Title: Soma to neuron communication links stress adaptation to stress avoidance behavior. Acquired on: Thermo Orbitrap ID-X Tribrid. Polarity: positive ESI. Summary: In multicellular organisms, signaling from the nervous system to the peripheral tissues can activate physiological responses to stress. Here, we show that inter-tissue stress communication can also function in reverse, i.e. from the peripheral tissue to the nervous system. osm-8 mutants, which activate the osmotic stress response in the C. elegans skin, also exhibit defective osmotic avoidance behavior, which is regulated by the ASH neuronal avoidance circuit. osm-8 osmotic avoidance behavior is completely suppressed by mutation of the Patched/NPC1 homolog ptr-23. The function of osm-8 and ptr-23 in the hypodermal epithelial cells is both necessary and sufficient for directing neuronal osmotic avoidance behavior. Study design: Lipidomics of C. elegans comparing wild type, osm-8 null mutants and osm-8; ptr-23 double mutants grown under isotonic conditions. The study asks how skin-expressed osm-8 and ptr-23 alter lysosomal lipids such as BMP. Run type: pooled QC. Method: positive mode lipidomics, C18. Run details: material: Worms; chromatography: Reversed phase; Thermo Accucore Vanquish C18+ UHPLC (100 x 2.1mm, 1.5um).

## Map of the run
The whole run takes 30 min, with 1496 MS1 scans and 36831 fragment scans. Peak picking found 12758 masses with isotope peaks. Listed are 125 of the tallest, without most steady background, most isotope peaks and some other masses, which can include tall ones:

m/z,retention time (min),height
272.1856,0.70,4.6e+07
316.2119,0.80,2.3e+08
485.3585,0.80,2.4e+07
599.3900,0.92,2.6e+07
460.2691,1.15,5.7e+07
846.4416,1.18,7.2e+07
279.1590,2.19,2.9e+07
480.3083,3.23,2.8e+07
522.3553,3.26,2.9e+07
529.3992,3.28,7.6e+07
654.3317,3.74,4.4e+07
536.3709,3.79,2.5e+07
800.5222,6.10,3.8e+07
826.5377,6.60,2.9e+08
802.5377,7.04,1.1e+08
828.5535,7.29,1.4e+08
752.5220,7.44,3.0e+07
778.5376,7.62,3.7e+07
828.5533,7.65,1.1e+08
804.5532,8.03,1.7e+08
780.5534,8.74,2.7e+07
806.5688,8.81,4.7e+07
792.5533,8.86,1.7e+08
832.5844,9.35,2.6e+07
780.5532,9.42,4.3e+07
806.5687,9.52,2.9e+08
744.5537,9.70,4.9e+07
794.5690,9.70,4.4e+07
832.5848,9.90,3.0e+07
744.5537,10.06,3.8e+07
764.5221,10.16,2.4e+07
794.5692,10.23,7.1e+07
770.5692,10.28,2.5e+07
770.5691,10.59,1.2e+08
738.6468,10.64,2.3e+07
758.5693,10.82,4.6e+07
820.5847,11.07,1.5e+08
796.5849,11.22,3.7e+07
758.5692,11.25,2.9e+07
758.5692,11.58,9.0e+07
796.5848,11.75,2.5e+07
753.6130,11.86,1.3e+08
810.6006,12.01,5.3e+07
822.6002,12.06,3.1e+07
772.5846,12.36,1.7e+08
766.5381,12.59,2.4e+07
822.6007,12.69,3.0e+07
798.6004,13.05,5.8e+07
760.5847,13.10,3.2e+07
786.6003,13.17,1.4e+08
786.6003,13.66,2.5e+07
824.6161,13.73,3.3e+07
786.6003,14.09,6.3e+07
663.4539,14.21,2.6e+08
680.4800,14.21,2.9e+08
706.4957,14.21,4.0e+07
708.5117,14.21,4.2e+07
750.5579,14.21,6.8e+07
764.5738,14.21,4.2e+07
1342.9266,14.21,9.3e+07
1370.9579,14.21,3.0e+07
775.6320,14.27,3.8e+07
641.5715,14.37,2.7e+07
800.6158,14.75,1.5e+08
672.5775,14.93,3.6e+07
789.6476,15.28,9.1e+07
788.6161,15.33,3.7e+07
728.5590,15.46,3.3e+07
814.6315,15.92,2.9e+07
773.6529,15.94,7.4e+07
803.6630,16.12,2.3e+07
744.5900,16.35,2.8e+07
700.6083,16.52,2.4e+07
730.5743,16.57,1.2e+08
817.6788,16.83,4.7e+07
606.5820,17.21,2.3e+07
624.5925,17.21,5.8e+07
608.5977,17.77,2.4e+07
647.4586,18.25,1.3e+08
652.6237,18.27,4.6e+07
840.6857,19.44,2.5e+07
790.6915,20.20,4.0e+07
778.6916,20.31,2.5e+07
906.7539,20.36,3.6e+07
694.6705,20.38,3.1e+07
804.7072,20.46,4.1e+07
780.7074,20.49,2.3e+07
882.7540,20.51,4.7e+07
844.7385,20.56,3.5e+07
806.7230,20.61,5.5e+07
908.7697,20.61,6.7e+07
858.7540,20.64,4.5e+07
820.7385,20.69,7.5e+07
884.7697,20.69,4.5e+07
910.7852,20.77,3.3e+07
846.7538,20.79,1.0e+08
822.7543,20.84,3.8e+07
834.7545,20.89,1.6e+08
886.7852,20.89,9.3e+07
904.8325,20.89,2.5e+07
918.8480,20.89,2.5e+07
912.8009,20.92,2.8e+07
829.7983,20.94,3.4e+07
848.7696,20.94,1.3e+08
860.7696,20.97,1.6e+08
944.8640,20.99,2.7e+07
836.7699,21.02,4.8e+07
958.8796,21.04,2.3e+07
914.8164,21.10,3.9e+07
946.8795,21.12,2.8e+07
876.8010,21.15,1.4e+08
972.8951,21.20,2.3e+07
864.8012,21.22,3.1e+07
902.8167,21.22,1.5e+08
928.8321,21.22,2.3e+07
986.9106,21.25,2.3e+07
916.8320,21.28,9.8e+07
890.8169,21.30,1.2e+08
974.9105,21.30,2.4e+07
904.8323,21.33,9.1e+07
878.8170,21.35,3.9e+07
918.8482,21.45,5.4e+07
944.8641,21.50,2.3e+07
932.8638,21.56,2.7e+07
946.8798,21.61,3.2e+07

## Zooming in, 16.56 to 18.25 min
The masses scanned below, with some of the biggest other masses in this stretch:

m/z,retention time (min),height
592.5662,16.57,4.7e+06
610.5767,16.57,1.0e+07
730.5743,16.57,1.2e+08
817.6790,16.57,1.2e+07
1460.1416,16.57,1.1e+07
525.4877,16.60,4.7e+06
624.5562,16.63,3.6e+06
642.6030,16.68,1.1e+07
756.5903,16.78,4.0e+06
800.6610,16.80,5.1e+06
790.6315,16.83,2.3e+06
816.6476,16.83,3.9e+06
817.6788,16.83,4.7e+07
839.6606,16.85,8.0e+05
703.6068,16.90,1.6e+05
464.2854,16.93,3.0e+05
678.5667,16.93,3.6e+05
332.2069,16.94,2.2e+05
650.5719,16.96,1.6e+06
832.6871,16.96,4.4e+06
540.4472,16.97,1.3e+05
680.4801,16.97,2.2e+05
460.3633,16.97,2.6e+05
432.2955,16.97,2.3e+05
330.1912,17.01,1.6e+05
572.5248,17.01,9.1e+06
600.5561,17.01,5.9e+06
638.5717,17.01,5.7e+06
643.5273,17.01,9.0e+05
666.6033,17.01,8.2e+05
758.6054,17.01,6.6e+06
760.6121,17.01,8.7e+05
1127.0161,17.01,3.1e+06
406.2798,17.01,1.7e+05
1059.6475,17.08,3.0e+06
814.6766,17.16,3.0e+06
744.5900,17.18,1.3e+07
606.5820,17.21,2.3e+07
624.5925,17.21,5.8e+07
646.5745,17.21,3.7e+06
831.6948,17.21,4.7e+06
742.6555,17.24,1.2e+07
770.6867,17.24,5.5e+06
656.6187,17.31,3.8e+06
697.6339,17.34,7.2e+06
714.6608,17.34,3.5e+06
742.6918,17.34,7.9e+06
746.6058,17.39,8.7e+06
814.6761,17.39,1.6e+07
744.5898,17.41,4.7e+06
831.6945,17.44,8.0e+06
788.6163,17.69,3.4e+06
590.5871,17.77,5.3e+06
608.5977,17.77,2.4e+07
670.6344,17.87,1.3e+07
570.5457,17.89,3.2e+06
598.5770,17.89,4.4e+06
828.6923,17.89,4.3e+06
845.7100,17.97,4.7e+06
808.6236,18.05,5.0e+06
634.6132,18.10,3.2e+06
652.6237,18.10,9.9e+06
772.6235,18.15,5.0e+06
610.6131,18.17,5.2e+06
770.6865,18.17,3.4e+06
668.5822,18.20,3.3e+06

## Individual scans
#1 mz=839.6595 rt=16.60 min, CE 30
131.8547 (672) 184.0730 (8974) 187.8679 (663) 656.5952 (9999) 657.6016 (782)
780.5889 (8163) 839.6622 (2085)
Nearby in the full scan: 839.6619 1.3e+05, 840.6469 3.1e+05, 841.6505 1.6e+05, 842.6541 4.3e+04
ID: Probably SM 41:1;O3, C46H93N2O7P, as [M+Na]+. Confidence 0.76.

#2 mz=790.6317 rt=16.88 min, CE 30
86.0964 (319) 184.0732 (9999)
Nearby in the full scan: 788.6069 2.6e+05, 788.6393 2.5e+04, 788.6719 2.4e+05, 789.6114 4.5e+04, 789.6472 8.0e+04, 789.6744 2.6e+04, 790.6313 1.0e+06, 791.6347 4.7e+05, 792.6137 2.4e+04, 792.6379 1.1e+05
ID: Level 3: PC 36:0 | C44H88NO8P | [M+H]+.
Peaks:
  184.0732 C5H15NO4P+

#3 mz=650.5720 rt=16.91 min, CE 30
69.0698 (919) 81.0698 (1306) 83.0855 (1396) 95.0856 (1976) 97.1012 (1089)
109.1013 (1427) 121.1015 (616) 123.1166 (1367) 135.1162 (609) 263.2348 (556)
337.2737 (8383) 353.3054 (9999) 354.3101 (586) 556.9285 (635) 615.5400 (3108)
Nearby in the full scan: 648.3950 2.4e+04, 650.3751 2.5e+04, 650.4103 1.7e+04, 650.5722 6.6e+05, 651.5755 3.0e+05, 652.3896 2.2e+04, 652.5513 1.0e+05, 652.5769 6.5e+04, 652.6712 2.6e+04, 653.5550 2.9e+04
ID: Likely formula C40H72O5 ([M+NH4]+, ion C40H76NO5+). Confidence 0.99. Class: Glycerolipids.
Peaks:
  69.0698 C5H9+
  81.0698 C6H9+
  83.0855 C6H11+
  95.0856 C7H11+
  97.1012 C7H13+
  109.1013 C8H13+
  121.1015 C9H13+
  123.1166 C9H15+
  135.1162 C10H15+
  337.2737 C21H37O3+
  353.3054 C22H41O3+

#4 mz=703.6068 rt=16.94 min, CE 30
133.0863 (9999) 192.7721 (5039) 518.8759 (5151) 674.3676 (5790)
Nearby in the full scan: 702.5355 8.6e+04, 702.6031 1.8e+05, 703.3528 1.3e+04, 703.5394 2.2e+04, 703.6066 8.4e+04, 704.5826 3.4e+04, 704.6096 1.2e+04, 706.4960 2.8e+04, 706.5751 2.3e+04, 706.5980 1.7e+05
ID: Ion formula probably C44H80NO5+. What was isolated is the M+1 isotope of that ion.

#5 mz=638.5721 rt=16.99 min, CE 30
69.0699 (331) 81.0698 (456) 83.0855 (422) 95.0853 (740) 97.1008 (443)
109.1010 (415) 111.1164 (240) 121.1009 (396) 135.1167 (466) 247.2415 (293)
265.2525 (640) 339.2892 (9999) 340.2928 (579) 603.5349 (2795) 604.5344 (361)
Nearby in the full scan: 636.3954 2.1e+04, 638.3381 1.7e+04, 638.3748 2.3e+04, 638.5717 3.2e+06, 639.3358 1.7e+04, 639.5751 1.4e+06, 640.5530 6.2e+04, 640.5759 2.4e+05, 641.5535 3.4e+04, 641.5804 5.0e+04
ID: Level 3: DG 18:1_18:1 | C39H72O5 | [M+NH4]+.
Peaks:
  81.0698 C6H9+
  83.0855 C6H11+
  95.0853 C7H11+
  97.1008 C7H13+
  109.1010 C8H13+
  135.1167 C10H15+
  265.2525 C18H33O+
  339.2892 C21H39O3+
  603.5349 C39H71O4+ loss of H2O + NH3

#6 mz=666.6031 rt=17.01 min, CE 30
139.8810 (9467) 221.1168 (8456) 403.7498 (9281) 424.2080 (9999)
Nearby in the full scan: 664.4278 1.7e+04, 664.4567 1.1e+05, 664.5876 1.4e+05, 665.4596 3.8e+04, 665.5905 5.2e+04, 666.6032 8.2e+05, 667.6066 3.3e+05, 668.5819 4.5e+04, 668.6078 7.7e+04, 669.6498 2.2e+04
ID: Ion formula probably C41H80NO5+. This scan alone may not settle the call. Much of the strong signal is not assigned to this ion.

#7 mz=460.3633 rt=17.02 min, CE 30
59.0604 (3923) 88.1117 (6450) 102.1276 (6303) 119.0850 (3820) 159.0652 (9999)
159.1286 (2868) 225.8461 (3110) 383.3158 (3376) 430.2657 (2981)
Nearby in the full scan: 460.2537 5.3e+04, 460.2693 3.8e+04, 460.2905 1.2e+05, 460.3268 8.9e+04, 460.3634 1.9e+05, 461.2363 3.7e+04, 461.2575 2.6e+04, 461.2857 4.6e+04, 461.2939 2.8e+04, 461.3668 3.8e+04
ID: Ion formula probably C25H50NO6+. Confidence 0.80. The spectrum may be mixed.
Peaks:
  119.0850 C9H11+
  159.0652 C7H11O4+
  383.3158 C23H43O4+ loss of C2H7NO2

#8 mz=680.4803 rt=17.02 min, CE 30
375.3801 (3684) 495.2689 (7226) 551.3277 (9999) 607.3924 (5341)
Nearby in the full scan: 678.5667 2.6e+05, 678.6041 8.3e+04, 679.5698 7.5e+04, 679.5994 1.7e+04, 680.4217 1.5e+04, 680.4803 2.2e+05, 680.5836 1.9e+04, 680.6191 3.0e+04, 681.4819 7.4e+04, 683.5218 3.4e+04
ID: Tentatively Tris(2,4-di-tert-butylphenyl)phosphate, CC(C)(C)c1ccc(OP(=O)(Oc2ccc(C(C)(C)C)cc2C(C)(C)C)Oc2ccc(C(C)(C)C)cc2C(C)(C)C)c(C(C)(C)C)c1 (C42H63O4P, [M+NH4]+).

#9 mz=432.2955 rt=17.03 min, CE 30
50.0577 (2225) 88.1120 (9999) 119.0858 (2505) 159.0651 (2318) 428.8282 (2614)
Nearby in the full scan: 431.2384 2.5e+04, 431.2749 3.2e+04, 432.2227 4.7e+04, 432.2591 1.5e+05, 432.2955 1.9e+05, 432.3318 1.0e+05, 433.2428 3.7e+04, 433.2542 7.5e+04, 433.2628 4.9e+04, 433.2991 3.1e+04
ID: Ion formula probably C22H42NO7+. This scan alone may not settle the call. Confidence 0.88. The spectrum may be mixed.
Peaks:
  88.1120 C5H14N+
  119.0858 C9H11+
  159.0651 C7H11O4+

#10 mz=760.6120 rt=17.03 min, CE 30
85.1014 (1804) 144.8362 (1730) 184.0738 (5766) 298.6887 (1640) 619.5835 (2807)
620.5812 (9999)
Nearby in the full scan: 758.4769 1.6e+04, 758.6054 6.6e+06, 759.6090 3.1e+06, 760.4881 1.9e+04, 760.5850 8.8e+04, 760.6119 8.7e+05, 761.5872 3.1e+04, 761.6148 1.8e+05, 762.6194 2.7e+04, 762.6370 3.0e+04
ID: Ion formula probably C43H85NO7P+. What was isolated is the M+2 isotope of that ion.

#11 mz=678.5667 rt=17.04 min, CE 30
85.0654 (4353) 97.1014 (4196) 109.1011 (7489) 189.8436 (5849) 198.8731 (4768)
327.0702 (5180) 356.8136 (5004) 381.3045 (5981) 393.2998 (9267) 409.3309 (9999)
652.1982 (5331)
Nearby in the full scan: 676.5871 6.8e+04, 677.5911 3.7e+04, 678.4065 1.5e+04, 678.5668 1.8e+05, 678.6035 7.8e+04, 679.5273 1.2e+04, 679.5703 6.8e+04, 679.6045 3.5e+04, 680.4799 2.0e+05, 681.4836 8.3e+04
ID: Ion formula probably C41H76NO6+.
Peaks:
  85.0654 C5H9O+
  97.1014 C7H13+
  109.1011 C8H13+
  393.2998 C24H41O4+
  409.3309 C25H45O4+

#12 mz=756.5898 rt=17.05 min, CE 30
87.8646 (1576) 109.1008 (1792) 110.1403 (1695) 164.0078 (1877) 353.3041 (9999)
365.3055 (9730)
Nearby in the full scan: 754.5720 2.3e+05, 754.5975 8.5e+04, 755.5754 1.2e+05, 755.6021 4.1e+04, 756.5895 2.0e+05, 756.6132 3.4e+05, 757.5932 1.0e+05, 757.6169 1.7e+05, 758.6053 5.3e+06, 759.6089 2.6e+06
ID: Ion formula probably C43H83NO7P+. Confidence 0.88. Class: Glycerophospholipids. The spectrum may be mixed.
Peaks:
  109.1008 C8H13+
  353.3041 C22H41O3+
  365.3055 C23H41O3+

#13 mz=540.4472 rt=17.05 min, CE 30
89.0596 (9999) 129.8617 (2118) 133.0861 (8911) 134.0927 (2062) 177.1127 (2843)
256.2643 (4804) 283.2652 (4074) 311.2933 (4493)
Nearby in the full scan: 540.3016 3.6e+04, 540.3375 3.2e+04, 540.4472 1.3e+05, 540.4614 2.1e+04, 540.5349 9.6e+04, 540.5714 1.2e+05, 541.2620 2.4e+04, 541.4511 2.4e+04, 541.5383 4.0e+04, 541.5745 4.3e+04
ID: [M+NH4]+ of C28H58O8; a weak lead is CCCCCCCCCCCCCCOCCOCCOCCOCCOCCOCCOCCO or something close to it. Confidence 0.51. Class: Organooxygen compounds. The spectrum may be mixed.

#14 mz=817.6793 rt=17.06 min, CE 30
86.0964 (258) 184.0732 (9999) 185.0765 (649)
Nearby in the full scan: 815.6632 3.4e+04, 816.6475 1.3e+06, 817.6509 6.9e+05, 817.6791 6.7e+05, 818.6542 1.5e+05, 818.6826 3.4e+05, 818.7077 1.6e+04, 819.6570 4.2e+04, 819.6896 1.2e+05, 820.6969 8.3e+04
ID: This mass peaks at the same time as that of scan 1, and together they fit one molecule, C46H93N2O7P, as [M+Na]+ there and [M+H]+ here. Probably SM 41:1;O3, C46H93N2O7P, as [M+H]+. This ion alone may not settle the call. Confidence 0.71. The spectrum may be mixed.
Peaks:
  184.0732 C5H15NO4P+

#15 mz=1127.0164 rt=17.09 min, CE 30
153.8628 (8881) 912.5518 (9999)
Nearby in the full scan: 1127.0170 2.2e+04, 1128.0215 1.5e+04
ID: Ion formula probably C68H136NO10+. This ion alone may not settle the call. Much of the strong signal is not assigned to this ion.

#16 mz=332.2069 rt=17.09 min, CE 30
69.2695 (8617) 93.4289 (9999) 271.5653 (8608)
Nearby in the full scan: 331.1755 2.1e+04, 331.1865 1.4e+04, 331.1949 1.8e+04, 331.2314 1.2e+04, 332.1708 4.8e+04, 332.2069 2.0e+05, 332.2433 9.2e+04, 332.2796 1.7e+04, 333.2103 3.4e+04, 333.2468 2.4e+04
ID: Ion formula probably C16H30NO6+. This scan alone may not settle the call. Much of the strong signal is not assigned to this ion.

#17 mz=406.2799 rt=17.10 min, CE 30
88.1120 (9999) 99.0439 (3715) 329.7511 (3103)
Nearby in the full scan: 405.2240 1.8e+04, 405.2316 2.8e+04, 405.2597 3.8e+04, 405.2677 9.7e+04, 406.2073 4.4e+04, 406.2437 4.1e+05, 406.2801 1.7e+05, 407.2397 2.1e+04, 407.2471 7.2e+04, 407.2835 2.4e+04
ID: Ion formula probably C20H40NO7+. This scan alone may not settle the call. Confidence 0.71. The spectrum may be mixed.
Peaks:
  88.1120 C5H14N+
  99.0439 C5H7O2+

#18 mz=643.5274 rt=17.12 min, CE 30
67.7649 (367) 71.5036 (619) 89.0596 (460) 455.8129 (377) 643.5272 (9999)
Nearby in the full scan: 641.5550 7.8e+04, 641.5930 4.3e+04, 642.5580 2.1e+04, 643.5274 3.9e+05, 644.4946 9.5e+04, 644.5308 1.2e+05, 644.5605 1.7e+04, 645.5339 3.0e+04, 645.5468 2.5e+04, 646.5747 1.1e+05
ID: Comes out with scan 5, and the two masses fit one molecule, C39H72O5, as [M+NH4]+ there and [M+Na]+ here. The ion is then C39H72NaO5+.

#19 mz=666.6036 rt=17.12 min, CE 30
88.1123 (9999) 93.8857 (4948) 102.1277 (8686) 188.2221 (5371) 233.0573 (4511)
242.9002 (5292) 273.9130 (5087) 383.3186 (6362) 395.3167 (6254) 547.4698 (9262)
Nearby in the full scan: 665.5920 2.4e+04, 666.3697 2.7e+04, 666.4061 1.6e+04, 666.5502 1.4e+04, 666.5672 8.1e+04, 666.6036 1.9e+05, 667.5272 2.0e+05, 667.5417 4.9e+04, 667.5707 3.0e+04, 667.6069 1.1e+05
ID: Ion formula probably C41H80NO5+. This scan alone may not settle the call. Much of the strong signal is not assigned to this ion.

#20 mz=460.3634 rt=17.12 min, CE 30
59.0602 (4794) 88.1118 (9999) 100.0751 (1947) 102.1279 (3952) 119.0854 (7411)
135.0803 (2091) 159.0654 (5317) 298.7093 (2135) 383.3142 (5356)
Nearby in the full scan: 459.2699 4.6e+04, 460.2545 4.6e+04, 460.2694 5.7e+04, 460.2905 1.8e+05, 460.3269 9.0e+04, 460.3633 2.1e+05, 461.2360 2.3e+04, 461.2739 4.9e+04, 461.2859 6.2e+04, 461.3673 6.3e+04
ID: Ion formula probably C25H50NO6+. Confidence 0.80. The spectrum may be mixed.
Peaks:
  119.0854 C9H11+
  135.0803 C9H11O+
  159.0654 C7H11O4+
  383.3142 C23H43O4+ loss of C2H7NO2

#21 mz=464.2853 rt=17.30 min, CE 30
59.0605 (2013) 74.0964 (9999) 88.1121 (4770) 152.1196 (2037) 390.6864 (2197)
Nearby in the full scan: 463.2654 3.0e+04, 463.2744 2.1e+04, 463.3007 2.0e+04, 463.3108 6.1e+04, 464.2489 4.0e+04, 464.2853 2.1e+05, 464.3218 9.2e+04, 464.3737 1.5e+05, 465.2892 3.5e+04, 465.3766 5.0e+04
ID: Ion formula probably C22H42NO9+. This ion alone may not settle the call. Confidence 0.62. The spectrum may be mixed.
Peaks:
  74.0964 C4H12N+
  88.1121 C5H14N+

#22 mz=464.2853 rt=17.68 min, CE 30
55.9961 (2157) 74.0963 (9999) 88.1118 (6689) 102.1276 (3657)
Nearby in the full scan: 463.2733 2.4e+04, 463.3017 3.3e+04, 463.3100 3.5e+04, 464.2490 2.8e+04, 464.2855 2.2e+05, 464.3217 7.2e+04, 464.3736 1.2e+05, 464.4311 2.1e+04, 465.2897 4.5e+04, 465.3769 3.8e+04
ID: Ion formula probably C22H42NO9+. This ion alone may not settle the call. Confidence 0.67. The spectrum may be mixed.
Peaks:
  74.0963 C4H12N+
  88.1118 C5H14N+
  102.1276 C6H16N+

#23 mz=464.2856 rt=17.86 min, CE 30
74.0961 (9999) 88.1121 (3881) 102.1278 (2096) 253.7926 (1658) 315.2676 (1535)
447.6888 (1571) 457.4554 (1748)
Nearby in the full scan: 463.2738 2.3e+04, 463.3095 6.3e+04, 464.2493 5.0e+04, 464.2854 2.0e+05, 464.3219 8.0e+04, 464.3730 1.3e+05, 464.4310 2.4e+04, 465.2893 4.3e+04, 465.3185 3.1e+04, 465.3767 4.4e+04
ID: Ion formula probably C22H42NO9+. This ion alone may not settle the call. Confidence 0.88. The spectrum may be mixed.
Peaks:
  74.0961 C4H12N+
  88.1121 C5H14N+
  102.1278 C6H16N+

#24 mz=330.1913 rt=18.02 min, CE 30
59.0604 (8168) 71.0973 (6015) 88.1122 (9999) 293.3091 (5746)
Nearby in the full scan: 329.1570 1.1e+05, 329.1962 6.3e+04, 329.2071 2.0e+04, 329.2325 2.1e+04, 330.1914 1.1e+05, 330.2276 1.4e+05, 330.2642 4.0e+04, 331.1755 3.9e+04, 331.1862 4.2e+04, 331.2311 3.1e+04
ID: Ion formula probably C16H28NO6+. This scan alone may not settle the call. Much of the strong signal is not assigned to this ion. The spectrum may be mixed.

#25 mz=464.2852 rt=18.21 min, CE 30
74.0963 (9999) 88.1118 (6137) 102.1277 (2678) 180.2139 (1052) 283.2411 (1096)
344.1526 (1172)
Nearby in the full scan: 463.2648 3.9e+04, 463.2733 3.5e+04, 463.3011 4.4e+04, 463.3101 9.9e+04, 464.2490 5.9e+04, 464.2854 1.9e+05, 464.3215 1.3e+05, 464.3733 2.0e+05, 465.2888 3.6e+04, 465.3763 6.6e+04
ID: Ion formula probably C22H42NO9+. This ion alone may not settle the call. Confidence 0.71. The spectrum may be mixed.
Peaks:
  74.0963 C4H12N+
  88.1118 C5H14N+
  102.1277 C6H16N+
  283.2411 C21H31+

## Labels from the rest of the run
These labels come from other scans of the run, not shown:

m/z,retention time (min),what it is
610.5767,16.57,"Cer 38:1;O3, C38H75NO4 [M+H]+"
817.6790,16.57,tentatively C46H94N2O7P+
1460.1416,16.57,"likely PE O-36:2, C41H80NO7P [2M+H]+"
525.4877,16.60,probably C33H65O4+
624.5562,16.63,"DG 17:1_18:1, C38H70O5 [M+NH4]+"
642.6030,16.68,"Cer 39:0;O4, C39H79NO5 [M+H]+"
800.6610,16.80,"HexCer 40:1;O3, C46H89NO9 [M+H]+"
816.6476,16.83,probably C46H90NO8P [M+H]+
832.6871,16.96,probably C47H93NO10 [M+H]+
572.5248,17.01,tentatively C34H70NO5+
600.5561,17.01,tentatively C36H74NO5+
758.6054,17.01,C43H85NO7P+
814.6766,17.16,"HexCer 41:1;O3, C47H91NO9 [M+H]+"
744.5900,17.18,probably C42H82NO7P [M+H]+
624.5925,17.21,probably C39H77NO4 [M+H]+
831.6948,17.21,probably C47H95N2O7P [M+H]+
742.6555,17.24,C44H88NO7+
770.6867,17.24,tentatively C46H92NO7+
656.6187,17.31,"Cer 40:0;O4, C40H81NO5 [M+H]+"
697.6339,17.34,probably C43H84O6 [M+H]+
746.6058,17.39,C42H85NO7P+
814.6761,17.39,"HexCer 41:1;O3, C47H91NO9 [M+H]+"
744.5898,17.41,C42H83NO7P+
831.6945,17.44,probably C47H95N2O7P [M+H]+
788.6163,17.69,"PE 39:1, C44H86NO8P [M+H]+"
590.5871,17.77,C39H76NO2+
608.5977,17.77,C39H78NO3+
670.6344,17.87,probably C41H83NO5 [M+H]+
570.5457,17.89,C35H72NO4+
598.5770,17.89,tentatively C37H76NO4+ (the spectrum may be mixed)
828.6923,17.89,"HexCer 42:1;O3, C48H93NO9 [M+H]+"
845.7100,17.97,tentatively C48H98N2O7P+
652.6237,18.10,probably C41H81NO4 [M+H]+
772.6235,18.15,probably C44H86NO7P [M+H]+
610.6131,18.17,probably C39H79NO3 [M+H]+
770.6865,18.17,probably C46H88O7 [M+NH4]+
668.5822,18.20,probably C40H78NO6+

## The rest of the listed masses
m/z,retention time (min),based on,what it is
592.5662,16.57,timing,probably [M+H-H2O]+ of the molecule that gives 610.5767 (Cer 38:1;O3)
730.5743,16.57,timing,probably [M+H]+ of the molecule that gives 1460.1416 (likely PE O-36:2)
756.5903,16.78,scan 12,tentatively C43H83NO7P+ (the spectrum may be mixed)
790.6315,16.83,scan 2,"PC 36:0, C44H88NO8P [M+H]+"
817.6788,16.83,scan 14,"likely SM 41:1;O3, C46H93N2O7P [M+H]+ (the spectrum may be mixed)"
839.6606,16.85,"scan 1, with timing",probably [M+Na]+ of the molecule that gives 817.6788 (likely SM 41:1;O3)
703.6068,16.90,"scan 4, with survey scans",probably an isotope peak of 702.6031
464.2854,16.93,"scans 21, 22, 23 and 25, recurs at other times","tentatively C22H42NO9+ (the spectrum may be mixed) (perhaps background, or a peak's tail)"
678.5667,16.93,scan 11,tentatively C41H76NO6+
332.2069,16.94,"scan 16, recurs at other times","tentatively C16H30NO6+ (the spectrum may be mixed) (perhaps background, or a peak's tail)"
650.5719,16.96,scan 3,probably C40H72O5 [M+NH4]+
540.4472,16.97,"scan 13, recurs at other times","tentatively CCCCCCCCCCCCCCOCCOCCOCCOCCOCCOCCOCCO or an isomer, C28H58O8 [M+NH4]+ (the spectrum may be mixed), usually a lab contaminant (perhaps background, or a peak's tail)"
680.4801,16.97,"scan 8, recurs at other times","tentatively Tris(2,4-di-tert-butylphenyl)phosphate, C42H63O4P [M+NH4]+, usually a lab contaminant (perhaps background, or a peak's tail)"
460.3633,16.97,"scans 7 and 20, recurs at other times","tentatively C25H50NO6+ (the spectrum may be mixed) (perhaps background, or a peak's tail)"
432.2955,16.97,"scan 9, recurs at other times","tentatively C22H42NO7+ (the spectrum may be mixed) (perhaps background, or a peak's tail)"
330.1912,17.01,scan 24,tentatively C16H28NO6+ (the spectrum may be mixed)
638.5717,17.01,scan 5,"DG 18:1_18:1, C39H72O5 [M+NH4]+"
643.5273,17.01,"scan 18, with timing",probably [M+Na]+ of the molecule that gives 638.5717 (DG 18:1_18:1)
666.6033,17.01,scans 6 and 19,tentatively C41H80NO5+ (the spectrum may be mixed)
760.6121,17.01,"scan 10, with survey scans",probably an isotope peak of 758.6054
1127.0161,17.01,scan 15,tentatively C68H136NO10+ (the spectrum may be mixed)
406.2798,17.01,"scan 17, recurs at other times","tentatively C20H40NO7+ (the spectrum may be mixed) (perhaps background, or a peak's tail)"
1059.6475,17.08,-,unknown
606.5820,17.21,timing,probably [M+H-H2O]+ of the molecule that gives 624.5925 (C39H77NO4)
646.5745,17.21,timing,probably [M+Na]+ of the molecule that gives 624.5925 (C39H77NO4)
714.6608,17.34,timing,probably [M+NH4]+ of the molecule that gives 697.6339 (C43H84O6)
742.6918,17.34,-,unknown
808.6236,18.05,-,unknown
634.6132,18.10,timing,probably [M+H-H2O]+ of the molecule that gives 652.6237 (C41H81NO4)

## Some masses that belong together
- At 16.57 min, 2 masses probably come from one molecule, Cer 38:1;O3 (C38H75NO4): 610.5767 [M+H]+ and 592.5662 [M+H-H2O]+.
- At 16.57 min, 2 masses probably come from one molecule, likely PE O-36:2 (C41H80NO7P): 1460.1416 [2M+H]+ and 730.5743 [M+H]+.
- At 16.83 min, 2 masses probably come from one molecule, likely SM 41:1;O3 (C46H93N2O7P): 817.6788 [M+H]+ and 839.6606 [M+Na]+.
- At 17.01 min, 2 masses probably come from one molecule, DG 18:1_18:1 (C39H72O5): 638.5717 [M+NH4]+ and 643.5273 [M+Na]+.
- At 17.21 min, 3 masses probably come from one molecule, C39H77NO4: 624.5925 [M+H]+, 646.5745 [M+Na]+ and 606.5820 [M+H-H2O]+.
- At 17.34 min, 2 masses probably come from one molecule, C43H84O6: 697.6339 [M+H]+ and 714.6608 [M+NH4]+.
- At 18.10 min, 2 masses probably come from one molecule, C41H81NO4: 652.6237 [M+H]+ and 634.6132 [M+H-H2O]+.